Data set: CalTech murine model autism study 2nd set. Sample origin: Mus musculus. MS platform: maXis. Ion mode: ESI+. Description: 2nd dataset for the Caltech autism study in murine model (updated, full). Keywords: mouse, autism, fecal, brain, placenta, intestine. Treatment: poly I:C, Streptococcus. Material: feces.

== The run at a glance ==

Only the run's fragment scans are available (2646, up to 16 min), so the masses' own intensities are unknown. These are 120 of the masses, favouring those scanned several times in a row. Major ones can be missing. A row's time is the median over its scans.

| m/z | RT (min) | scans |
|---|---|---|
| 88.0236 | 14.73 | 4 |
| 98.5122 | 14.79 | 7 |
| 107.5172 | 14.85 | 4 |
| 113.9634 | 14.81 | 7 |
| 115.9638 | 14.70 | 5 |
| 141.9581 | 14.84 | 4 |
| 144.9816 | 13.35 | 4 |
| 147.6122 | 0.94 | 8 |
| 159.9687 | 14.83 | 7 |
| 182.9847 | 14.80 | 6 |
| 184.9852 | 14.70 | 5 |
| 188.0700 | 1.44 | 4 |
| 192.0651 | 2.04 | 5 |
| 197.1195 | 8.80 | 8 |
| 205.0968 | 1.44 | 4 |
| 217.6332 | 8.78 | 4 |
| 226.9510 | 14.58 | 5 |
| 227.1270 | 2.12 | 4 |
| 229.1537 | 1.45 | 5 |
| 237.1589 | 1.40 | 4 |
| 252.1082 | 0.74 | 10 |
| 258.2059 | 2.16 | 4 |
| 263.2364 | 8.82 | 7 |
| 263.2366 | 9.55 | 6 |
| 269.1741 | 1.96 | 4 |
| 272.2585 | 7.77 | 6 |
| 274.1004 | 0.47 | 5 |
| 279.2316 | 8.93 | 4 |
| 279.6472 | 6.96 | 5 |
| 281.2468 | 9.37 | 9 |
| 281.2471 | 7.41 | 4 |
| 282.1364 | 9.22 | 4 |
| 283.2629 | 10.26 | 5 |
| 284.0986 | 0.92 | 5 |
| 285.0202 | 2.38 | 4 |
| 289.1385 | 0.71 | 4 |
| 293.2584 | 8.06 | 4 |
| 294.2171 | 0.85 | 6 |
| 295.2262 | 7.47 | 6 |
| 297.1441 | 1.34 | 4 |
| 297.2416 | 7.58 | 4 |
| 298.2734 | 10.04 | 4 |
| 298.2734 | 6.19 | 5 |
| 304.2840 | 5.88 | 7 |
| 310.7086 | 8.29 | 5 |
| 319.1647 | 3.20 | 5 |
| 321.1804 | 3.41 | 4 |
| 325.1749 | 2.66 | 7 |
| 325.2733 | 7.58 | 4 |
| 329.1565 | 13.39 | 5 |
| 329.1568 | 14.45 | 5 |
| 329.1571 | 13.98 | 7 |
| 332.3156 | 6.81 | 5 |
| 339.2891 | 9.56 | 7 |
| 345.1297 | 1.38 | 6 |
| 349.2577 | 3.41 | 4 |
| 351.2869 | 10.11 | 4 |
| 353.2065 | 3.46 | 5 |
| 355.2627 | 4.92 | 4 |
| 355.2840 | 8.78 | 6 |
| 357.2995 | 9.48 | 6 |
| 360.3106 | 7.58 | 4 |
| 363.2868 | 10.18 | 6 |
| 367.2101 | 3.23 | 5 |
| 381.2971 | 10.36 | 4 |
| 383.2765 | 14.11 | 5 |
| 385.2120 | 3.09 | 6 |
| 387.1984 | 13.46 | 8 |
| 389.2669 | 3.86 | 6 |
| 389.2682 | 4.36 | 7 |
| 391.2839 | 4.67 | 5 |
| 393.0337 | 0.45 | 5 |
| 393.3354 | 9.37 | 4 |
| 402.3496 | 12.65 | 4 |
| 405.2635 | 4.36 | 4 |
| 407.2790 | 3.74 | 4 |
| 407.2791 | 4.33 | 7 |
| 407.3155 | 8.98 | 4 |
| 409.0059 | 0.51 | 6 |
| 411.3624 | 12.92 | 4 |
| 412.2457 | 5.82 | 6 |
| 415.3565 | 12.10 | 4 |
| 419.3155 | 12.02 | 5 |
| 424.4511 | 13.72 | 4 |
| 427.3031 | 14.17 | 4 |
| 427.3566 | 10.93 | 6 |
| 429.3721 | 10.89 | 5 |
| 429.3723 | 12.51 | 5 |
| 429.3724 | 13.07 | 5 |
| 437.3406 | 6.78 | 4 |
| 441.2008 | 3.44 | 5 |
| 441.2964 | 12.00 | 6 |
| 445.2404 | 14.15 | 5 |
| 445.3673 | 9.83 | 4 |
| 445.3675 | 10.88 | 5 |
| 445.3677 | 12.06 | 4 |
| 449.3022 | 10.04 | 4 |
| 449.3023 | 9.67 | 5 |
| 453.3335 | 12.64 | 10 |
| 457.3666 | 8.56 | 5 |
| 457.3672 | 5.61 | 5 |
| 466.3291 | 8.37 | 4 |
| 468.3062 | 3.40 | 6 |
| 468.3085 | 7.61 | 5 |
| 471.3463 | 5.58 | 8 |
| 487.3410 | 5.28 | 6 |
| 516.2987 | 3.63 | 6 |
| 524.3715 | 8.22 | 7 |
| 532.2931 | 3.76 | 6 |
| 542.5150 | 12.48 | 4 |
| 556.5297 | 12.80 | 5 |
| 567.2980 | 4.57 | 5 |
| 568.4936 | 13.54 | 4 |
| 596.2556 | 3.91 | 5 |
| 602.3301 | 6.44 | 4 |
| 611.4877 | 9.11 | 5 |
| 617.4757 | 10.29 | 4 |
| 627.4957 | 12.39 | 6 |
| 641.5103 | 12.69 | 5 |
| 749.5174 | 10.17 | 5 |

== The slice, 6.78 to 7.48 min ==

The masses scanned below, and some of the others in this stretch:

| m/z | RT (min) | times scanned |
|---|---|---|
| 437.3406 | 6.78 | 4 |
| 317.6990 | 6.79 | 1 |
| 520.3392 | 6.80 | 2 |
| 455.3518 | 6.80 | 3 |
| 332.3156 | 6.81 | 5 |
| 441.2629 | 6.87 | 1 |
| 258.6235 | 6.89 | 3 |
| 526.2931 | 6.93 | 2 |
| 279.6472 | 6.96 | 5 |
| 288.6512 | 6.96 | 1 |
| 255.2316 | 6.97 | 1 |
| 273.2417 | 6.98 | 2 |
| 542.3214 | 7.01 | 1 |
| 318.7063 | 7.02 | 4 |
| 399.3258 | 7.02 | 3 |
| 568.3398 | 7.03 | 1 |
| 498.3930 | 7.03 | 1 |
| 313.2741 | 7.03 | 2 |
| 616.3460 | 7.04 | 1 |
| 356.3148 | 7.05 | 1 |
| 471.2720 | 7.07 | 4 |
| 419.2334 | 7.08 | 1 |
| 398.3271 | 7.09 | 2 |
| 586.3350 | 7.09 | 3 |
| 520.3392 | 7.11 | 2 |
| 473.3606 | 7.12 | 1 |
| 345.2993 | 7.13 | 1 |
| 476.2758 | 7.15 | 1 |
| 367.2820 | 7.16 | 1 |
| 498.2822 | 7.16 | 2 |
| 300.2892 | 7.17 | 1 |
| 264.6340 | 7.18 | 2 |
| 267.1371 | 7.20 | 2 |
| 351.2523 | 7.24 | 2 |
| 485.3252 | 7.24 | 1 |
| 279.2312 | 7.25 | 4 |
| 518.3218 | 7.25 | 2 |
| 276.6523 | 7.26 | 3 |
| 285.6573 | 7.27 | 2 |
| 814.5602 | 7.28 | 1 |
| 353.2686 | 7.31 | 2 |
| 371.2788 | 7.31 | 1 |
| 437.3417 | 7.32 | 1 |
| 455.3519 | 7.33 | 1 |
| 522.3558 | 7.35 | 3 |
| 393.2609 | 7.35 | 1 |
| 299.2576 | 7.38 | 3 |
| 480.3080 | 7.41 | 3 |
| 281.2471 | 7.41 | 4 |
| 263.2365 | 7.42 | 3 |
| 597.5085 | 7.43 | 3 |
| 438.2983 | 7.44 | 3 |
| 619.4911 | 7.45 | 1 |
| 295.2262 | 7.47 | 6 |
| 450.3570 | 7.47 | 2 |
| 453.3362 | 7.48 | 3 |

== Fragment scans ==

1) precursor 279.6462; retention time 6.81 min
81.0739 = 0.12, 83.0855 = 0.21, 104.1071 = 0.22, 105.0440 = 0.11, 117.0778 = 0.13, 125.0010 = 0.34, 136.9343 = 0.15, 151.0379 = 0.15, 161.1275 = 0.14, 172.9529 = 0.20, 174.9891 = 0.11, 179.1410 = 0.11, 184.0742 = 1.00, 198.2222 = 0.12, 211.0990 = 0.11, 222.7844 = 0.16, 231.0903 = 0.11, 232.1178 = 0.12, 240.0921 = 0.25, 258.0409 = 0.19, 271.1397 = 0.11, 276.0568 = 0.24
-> No confident match or formula.

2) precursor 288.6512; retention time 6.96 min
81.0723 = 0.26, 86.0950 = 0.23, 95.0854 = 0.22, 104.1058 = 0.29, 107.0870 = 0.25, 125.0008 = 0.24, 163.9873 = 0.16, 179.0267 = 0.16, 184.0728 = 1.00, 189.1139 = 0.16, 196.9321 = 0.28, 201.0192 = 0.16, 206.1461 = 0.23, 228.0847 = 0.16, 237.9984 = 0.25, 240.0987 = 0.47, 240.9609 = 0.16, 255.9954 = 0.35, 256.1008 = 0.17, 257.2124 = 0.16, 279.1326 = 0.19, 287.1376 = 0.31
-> No annotation.

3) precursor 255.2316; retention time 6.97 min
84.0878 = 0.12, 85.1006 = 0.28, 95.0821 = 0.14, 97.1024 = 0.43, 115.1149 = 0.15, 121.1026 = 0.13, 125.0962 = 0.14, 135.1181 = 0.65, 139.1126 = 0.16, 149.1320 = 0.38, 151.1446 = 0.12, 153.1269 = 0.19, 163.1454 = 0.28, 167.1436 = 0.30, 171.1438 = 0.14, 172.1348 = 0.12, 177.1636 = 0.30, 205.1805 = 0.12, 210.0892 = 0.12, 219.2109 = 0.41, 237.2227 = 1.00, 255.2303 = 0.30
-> Composition C16H31O2+; not identified further.

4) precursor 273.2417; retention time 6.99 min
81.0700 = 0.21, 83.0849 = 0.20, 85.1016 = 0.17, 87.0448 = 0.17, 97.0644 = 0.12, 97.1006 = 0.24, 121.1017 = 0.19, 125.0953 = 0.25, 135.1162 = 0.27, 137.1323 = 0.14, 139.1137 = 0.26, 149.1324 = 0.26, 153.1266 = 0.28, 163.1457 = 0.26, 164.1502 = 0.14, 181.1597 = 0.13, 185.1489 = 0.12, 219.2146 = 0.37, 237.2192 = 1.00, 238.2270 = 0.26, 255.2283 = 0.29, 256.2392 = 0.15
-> Composition C16H33O3+; not identified further.

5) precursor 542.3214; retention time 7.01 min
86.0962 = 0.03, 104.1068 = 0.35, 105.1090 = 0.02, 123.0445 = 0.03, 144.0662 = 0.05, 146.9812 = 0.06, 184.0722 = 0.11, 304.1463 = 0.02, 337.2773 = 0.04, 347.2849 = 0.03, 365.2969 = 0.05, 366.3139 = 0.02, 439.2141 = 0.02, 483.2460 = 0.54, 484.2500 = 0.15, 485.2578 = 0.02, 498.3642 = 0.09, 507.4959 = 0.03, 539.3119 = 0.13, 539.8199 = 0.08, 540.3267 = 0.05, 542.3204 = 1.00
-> A weak lead: LPC 18:2, C26H50NO7P, [M+Na]+. Estimated probability 0.58.
Peak assignments:
86.0962 = C5H12N+
104.1068 = C5H14NO+
123.0445 = C7H7O2+
144.0662 = C6H10NO3+
146.9812 = C2H5NaO4P+
483.2460 = C23H41NaO7P+ (C3H9N lost)
542.3204 = C26H50NNaO7P+ precursor

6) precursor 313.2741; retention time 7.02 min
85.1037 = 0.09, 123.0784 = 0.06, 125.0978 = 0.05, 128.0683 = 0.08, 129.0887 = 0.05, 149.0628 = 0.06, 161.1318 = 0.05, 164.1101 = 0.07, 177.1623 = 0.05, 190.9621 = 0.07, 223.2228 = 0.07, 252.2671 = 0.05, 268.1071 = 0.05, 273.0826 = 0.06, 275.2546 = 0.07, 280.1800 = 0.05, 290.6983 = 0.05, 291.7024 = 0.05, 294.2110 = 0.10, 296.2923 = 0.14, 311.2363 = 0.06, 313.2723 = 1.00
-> Ion formula probably C19H37O3+. This scan alone may not settle the call.

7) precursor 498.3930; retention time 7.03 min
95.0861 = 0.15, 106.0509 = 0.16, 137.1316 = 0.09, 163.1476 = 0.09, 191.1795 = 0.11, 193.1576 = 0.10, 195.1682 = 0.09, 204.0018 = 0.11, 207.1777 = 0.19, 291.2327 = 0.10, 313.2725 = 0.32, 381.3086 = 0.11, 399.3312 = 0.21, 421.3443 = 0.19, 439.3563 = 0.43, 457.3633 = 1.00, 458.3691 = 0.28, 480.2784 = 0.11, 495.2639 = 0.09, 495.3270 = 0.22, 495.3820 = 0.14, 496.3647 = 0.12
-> Ion formula probably C32H52NO3+.

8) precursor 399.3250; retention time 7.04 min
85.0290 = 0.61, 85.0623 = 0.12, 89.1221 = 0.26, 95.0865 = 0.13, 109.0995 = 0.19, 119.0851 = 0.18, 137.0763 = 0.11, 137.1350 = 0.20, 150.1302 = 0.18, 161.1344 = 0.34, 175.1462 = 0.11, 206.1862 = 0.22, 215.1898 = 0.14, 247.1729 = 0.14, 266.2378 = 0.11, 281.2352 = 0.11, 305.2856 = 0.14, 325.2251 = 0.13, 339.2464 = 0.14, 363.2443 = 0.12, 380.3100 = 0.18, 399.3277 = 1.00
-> Low-mass fragments fit 119.0851 C9H11+, 85.0290 C4H5O2+.

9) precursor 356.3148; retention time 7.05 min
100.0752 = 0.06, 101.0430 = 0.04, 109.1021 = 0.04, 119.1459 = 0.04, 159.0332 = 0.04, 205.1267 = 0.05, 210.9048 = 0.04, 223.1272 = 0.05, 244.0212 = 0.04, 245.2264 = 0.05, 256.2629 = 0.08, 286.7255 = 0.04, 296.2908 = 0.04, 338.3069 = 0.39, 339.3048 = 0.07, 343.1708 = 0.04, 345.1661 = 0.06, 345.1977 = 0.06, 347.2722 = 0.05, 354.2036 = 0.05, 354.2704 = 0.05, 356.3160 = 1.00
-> Ion formula probably C21H42NO3+.

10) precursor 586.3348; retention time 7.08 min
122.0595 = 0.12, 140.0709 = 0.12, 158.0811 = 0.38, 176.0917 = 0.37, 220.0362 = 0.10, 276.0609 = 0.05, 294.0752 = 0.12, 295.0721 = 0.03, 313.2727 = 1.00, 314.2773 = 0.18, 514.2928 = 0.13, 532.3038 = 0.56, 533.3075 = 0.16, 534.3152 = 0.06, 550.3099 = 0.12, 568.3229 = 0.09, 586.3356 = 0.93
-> Likely formula C26H52NO11P ([M+H]+, ion C26H53NO11P+). Estimated probability 0.79.
Peak assignments:
122.0595 = C7H8NO+
140.0709 = C7H10NO2+
158.0811 = C7H12NO3+
176.0917 = C7H14NO4+
220.0362 = C7H11NO5P+
313.2727 = C19H37O3+
514.2928 = C26H45NO7P+
532.3038 = C26H47NO8P+ (3 H2O lost)
568.3229 = C26H51NO10P+ (H2O lost)
586.3356 = C26H53NO11P+ precursor

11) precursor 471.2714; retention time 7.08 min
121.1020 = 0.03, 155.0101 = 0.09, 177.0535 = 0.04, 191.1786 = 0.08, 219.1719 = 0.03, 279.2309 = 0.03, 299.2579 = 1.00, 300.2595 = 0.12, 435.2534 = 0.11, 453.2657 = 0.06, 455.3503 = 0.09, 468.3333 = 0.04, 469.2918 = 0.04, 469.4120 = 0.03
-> Likely the lipid LPG 15:0 (C21H43O9P, [M+H]+). This scan alone may not settle the call. Estimated probability 0.70.
Peak assignments:
155.0101 = C3H8O5P+
177.0535 = C10H9O3+
191.1786 = C14H23+
299.2579 = C18H35O3+

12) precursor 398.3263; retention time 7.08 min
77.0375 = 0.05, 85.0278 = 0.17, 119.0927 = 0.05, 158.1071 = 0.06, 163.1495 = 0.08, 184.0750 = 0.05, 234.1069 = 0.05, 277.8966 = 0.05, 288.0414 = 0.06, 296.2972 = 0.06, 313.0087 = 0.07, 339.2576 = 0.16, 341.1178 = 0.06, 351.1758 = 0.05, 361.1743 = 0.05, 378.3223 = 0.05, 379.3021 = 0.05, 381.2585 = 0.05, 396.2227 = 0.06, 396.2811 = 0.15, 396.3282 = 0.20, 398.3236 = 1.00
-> Ion formula probably C23H44NO4+. This scan alone may not settle the call.

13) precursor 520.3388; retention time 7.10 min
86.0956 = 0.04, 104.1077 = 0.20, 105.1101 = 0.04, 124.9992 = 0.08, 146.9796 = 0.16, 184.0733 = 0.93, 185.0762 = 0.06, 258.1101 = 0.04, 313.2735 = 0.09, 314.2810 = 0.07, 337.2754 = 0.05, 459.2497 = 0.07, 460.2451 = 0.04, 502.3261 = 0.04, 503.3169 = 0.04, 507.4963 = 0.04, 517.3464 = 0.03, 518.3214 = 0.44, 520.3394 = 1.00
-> Likely formula C26H50NO7P ([M+H]+, ion C26H51NO7P+). Estimated probability 0.96.
Peak assignments:
86.0956 = C5H12N+
104.1077 = C5H14NO+
124.9992 = C2H6O4P+
184.0733 = C5H15NO4P+
313.2735 = C19H37O3+
520.3394 = C26H51NO7P+ precursor

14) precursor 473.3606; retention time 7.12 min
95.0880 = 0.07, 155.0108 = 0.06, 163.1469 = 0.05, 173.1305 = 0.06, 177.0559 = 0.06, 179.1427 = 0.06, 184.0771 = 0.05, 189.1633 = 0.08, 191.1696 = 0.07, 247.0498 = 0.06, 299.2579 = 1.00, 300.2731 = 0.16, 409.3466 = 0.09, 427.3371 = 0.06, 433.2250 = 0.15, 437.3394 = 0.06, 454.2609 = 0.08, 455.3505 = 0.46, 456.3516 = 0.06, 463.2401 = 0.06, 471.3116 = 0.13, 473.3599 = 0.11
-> Ion formula probably C30H49O4+. Estimated probability 0.87.
Chance of each structure for C30H48O4 [M+H]+:
0.10 Echinocystic acid, CC1(C)CCC2(C(=O)O)C(O)CC3(C)C(=CCC4C5(C)CCC(O)C(C)(C)C5CCC43C)C2C1
0.07 Triptotriterpenic acid A, CC1(C(=O)O)CC(O)C2(C)CCC3(C)C(=CCC4C5(C)CCC(O)C(C)(C)C5CCC43C)C2C1
0.03 Pomolic acid, CC1CCC2(C(=O)O)CCC3(C)C(=CCC4C5(C)CCC(O)C(C)(C)C5CCC43C)C2C1(C)O
0.80 none of these
Peak assignments:
163.1469 = C12H19+
179.1427 = C12H19O+
189.1633 = C14H21+
299.2579 = C18H35O3+
409.3466 = C29H45O+ (CH2O2 + H2O lost)
437.3394 = C30H45O2+ (2 H2O lost)
455.3505 = C30H47O3+ (H2O lost)
473.3599 = C30H49O4+ precursor

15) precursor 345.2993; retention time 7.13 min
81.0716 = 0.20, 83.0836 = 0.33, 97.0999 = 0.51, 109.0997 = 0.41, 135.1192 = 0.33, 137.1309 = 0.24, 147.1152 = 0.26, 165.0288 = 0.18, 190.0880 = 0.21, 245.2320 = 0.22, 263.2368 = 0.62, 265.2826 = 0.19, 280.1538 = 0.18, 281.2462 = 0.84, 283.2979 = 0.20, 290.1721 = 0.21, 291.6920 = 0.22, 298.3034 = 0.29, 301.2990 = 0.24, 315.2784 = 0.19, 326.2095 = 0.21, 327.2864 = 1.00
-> Composition C20H41O4+; not identified further. Some main peaks are unassigned, so the spectrum may be mixed.

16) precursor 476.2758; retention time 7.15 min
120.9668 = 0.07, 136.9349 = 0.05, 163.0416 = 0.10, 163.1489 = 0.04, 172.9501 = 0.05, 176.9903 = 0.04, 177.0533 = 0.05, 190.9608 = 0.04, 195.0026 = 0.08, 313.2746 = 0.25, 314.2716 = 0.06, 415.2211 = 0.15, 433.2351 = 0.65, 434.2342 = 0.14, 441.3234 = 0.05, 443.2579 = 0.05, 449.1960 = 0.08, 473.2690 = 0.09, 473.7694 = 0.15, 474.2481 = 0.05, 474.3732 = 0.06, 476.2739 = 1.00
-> Composition C21H44NNaO7P+; not identified further.

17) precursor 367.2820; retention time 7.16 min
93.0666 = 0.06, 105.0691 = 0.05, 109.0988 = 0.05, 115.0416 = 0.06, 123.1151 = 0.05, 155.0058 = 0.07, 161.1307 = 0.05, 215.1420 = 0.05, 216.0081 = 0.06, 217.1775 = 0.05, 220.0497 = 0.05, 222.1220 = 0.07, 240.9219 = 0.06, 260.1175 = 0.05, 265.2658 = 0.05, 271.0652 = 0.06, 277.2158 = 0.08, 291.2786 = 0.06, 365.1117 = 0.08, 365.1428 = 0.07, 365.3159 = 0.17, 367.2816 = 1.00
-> Ion formula probably C20H40NaO4+. This ion alone may not settle the call.

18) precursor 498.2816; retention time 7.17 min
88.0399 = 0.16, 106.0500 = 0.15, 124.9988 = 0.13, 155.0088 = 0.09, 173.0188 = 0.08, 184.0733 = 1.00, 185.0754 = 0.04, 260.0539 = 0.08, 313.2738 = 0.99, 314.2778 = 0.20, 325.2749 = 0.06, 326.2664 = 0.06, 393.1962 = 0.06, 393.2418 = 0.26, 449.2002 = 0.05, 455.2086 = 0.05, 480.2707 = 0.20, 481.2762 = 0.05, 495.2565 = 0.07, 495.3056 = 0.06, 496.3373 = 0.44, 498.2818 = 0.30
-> A weak lead: LPS 16:0, C22H44NO9P, [M+H]+. This scan alone may not settle the call. Estimated probability 0.60.
Peak assignments:
88.0399 = C3H6NO2+
106.0500 = C3H8NO3+
124.9988 = C2H6O4P+
184.0733 = C5H15NO4P+
313.2738 = C19H37O3+
480.2707 = C22H43NO8P+ (H2O lost)
498.2818 = C22H45NO9P+ precursor

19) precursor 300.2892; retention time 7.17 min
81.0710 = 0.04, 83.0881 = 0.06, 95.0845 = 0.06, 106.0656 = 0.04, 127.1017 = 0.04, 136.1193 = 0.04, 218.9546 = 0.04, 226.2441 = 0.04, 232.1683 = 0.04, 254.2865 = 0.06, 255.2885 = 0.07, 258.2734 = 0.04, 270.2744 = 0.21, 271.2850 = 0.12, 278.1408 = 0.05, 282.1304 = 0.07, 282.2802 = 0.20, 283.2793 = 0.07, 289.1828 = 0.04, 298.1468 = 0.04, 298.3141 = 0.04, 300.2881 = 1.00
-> Composition C18H38NO2+; not identified further.

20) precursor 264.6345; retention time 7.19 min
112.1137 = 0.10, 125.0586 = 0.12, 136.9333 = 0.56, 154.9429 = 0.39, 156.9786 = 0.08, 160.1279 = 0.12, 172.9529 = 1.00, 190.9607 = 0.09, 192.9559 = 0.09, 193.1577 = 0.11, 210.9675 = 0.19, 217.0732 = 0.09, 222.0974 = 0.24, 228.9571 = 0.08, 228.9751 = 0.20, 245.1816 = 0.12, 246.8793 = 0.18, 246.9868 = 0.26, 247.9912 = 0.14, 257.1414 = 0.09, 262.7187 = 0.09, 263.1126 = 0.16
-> Likely inorganic or metal-containing ion. This scan alone may not settle the call. Estimated probability 0.78.

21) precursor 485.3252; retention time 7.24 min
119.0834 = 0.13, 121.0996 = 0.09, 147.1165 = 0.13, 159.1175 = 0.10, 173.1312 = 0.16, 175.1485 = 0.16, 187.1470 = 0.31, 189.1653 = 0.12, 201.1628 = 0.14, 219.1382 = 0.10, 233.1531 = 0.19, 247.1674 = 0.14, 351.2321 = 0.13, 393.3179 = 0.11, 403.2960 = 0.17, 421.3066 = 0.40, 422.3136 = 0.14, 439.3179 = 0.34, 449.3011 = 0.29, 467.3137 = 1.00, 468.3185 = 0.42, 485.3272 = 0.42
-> Composition C30H45O5+; not identified further. This scan alone may not settle the call.

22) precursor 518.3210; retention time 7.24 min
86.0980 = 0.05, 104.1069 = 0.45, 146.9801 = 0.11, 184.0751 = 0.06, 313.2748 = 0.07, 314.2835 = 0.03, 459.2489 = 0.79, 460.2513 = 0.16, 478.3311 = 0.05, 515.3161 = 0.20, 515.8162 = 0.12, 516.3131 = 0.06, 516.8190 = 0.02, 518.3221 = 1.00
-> Likely the lipid LPC 16:0 (C24H50NO7P, [M+Na]+). Estimated probability 0.89.
Peak assignments:
104.1069 = C5H14NO+
184.0751 = C12H10NO+
459.2489 = C21H41NaO7P+ (C3H9N lost)
518.3221 = C24H50NNaO7P+ precursor

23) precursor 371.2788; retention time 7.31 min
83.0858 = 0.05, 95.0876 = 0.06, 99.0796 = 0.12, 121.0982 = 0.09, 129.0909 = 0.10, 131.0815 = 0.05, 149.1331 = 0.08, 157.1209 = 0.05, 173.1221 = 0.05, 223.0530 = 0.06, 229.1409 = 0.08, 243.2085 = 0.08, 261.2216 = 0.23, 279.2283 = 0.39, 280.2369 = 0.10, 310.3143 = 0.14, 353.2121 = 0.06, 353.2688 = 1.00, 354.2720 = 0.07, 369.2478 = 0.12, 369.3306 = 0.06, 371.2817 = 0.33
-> Composition C21H39O5+; not identified further. Estimated probability 0.95.
Peak assignments:
83.0858 = C6H11+
99.0796 = C6H11O+
129.0909 = C7H13O2+
149.1331 = C11H17+
261.2216 = C18H29O+
353.2688 = C21H37O4+ (H2O lost)
371.2817 = C21H39O5+ precursor

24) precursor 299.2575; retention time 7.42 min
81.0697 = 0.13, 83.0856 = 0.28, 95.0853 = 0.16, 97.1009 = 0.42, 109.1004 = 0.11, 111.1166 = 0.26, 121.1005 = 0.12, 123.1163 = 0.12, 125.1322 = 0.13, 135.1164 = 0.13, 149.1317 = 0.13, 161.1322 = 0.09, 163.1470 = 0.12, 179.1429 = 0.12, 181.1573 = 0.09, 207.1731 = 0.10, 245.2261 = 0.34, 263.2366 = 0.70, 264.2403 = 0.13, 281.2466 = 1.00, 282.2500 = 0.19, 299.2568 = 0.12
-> Composition C18H35O3+; not identified further. Estimated probability 1.00.
Peak assignments:
81.0697 = C6H9+
83.0856 = C6H11+
95.0853 = C7H11+
97.1009 = C7H13+
109.1004 = C8H13+
111.1166 = C8H15+
121.1005 = C9H13+
123.1163 = C9H15+
125.1322 = C9H17+
135.1164 = C10H15+
149.1317 = C11H17+
161.1322 = C12H17+
163.1470 = C12H19+
245.2261 = C18H29+ (3 H2O lost)
263.2366 = C18H31O+ (2 H2O lost)
281.2466 = C18H33O2+ (H2O lost)
299.2568 = C18H35O3+ precursor

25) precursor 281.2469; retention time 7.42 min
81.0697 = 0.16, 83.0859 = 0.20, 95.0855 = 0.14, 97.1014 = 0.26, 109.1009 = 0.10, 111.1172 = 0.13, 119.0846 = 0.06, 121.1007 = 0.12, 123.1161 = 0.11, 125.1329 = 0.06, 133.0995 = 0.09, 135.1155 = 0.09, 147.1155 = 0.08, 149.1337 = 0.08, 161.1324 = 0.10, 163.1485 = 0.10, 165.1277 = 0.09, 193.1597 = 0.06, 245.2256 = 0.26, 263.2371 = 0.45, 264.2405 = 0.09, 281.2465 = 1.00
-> Composition C18H33O2+; not identified further. Estimated probability 1.00.
Peak assignments:
81.0697 = C6H9+
83.0859 = C6H11+
95.0855 = C7H11+
97.1014 = C7H13+
109.1009 = C8H13+
111.1172 = C8H15+
119.0846 = C9H11+
121.1007 = C9H13+
123.1161 = C9H15+
125.1329 = C9H17+
163.1485 = C12H19+
165.1277 = C11H17O+
245.2256 = C18H29+ (2 H2O lost)
263.2371 = C18H31O+ (H2O lost)
281.2465 = C18H33O2+ precursor

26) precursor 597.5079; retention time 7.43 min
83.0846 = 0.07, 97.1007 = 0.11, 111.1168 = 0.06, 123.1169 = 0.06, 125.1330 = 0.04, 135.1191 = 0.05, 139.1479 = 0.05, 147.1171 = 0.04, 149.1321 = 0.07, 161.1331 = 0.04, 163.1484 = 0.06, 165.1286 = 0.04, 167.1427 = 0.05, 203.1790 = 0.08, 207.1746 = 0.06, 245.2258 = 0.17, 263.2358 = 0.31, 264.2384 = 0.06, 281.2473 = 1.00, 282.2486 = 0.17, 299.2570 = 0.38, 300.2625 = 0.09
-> Composition C36H69O6+; not identified further. Estimated probability 0.99. Class: Fatty Acyls.
Peak assignments:
83.0846 = C6H11+
97.1007 = C7H13+
111.1168 = C8H15+
123.1169 = C9H15+
125.1330 = C9H17+
139.1479 = C10H19+
149.1321 = C11H17+
161.1331 = C12H17+
163.1484 = C12H19+
167.1427 = C11H19O+
203.1790 = C15H23+
207.1746 = C14H23O+
245.2258 = C18H29+
263.2358 = C18H31O+
281.2473 = C18H33O2+
299.2570 = C18H35O3+

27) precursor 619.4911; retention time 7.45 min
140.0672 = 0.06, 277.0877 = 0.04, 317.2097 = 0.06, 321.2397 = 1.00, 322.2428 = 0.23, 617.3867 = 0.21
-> Ion formula probably C36H68NaO6+. Estimated probability 0.82.
Peak assignments:
317.2097 = C20H29O3+
321.2397 = C18H34NaO3+

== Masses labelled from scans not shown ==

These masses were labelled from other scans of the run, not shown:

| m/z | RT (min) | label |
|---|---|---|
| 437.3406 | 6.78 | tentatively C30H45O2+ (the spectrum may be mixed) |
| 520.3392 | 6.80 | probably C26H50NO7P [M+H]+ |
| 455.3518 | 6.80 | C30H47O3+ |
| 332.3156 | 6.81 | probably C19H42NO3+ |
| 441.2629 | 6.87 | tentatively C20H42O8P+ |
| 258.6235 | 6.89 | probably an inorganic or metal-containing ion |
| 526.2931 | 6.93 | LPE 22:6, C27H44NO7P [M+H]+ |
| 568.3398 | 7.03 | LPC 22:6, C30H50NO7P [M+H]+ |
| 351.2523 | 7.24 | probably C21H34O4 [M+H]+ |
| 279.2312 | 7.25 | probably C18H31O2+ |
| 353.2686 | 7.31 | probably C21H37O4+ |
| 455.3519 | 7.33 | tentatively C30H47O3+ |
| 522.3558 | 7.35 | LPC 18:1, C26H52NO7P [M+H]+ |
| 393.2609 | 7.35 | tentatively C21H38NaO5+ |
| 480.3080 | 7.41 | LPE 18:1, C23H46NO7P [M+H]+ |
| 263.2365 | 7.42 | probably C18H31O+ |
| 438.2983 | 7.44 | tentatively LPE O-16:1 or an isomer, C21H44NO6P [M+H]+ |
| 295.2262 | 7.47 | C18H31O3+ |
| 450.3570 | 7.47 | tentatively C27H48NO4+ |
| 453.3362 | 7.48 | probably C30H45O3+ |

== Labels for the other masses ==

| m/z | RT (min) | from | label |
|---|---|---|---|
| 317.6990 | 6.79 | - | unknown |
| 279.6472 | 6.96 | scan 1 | unknown |
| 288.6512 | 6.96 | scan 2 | unknown |
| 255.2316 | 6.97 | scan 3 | probably C16H31O2+ |
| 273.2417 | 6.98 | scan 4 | probably C16H33O3+ |
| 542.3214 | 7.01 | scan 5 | tentatively LPC 18:2, C26H50NO7P [M+Na]+ |
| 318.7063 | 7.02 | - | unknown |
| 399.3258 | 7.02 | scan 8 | unknown |
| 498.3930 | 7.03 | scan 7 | tentatively C32H52NO3+ |
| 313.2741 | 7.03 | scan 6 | tentatively C19H37O3+ |
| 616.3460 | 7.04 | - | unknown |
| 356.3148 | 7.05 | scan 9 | tentatively C21H42NO3+ |
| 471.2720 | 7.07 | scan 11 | likely LPG 15:0, C21H43O9P [M+H]+ |
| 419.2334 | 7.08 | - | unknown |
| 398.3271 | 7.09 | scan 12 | tentatively C23H44NO4+ |
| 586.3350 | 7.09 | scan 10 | probably C26H52NO11P [M+H]+ |
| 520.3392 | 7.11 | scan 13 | probably C26H50NO7P [M+H]+ |
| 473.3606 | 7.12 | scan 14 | tentatively C30H49O4+ |
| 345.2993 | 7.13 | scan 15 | probably C20H41O4+ (the spectrum may be mixed) |
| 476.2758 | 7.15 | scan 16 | probably C21H44NNaO7P+ |
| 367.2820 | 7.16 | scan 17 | tentatively C20H40NaO4+ |
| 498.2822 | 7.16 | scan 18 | tentatively LPS 16:0, C22H44NO9P [M+H]+ |
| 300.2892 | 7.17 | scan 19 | probably C18H38NO2+ |
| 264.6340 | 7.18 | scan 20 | probably an inorganic or metal-containing ion |
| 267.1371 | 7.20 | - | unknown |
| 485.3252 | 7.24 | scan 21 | probably C30H45O5+ |
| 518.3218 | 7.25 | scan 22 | likely LPC 16:0, C24H50NO7P [M+Na]+ |
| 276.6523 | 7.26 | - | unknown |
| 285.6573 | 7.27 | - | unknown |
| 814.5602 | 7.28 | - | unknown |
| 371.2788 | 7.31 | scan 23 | C21H39O5+ |
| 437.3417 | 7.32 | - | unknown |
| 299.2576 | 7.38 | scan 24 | C18H35O3+ |
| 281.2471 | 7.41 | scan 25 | C18H33O2+ |
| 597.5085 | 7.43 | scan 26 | C36H69O6+ |
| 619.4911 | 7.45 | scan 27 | tentatively C36H68NaO6+ |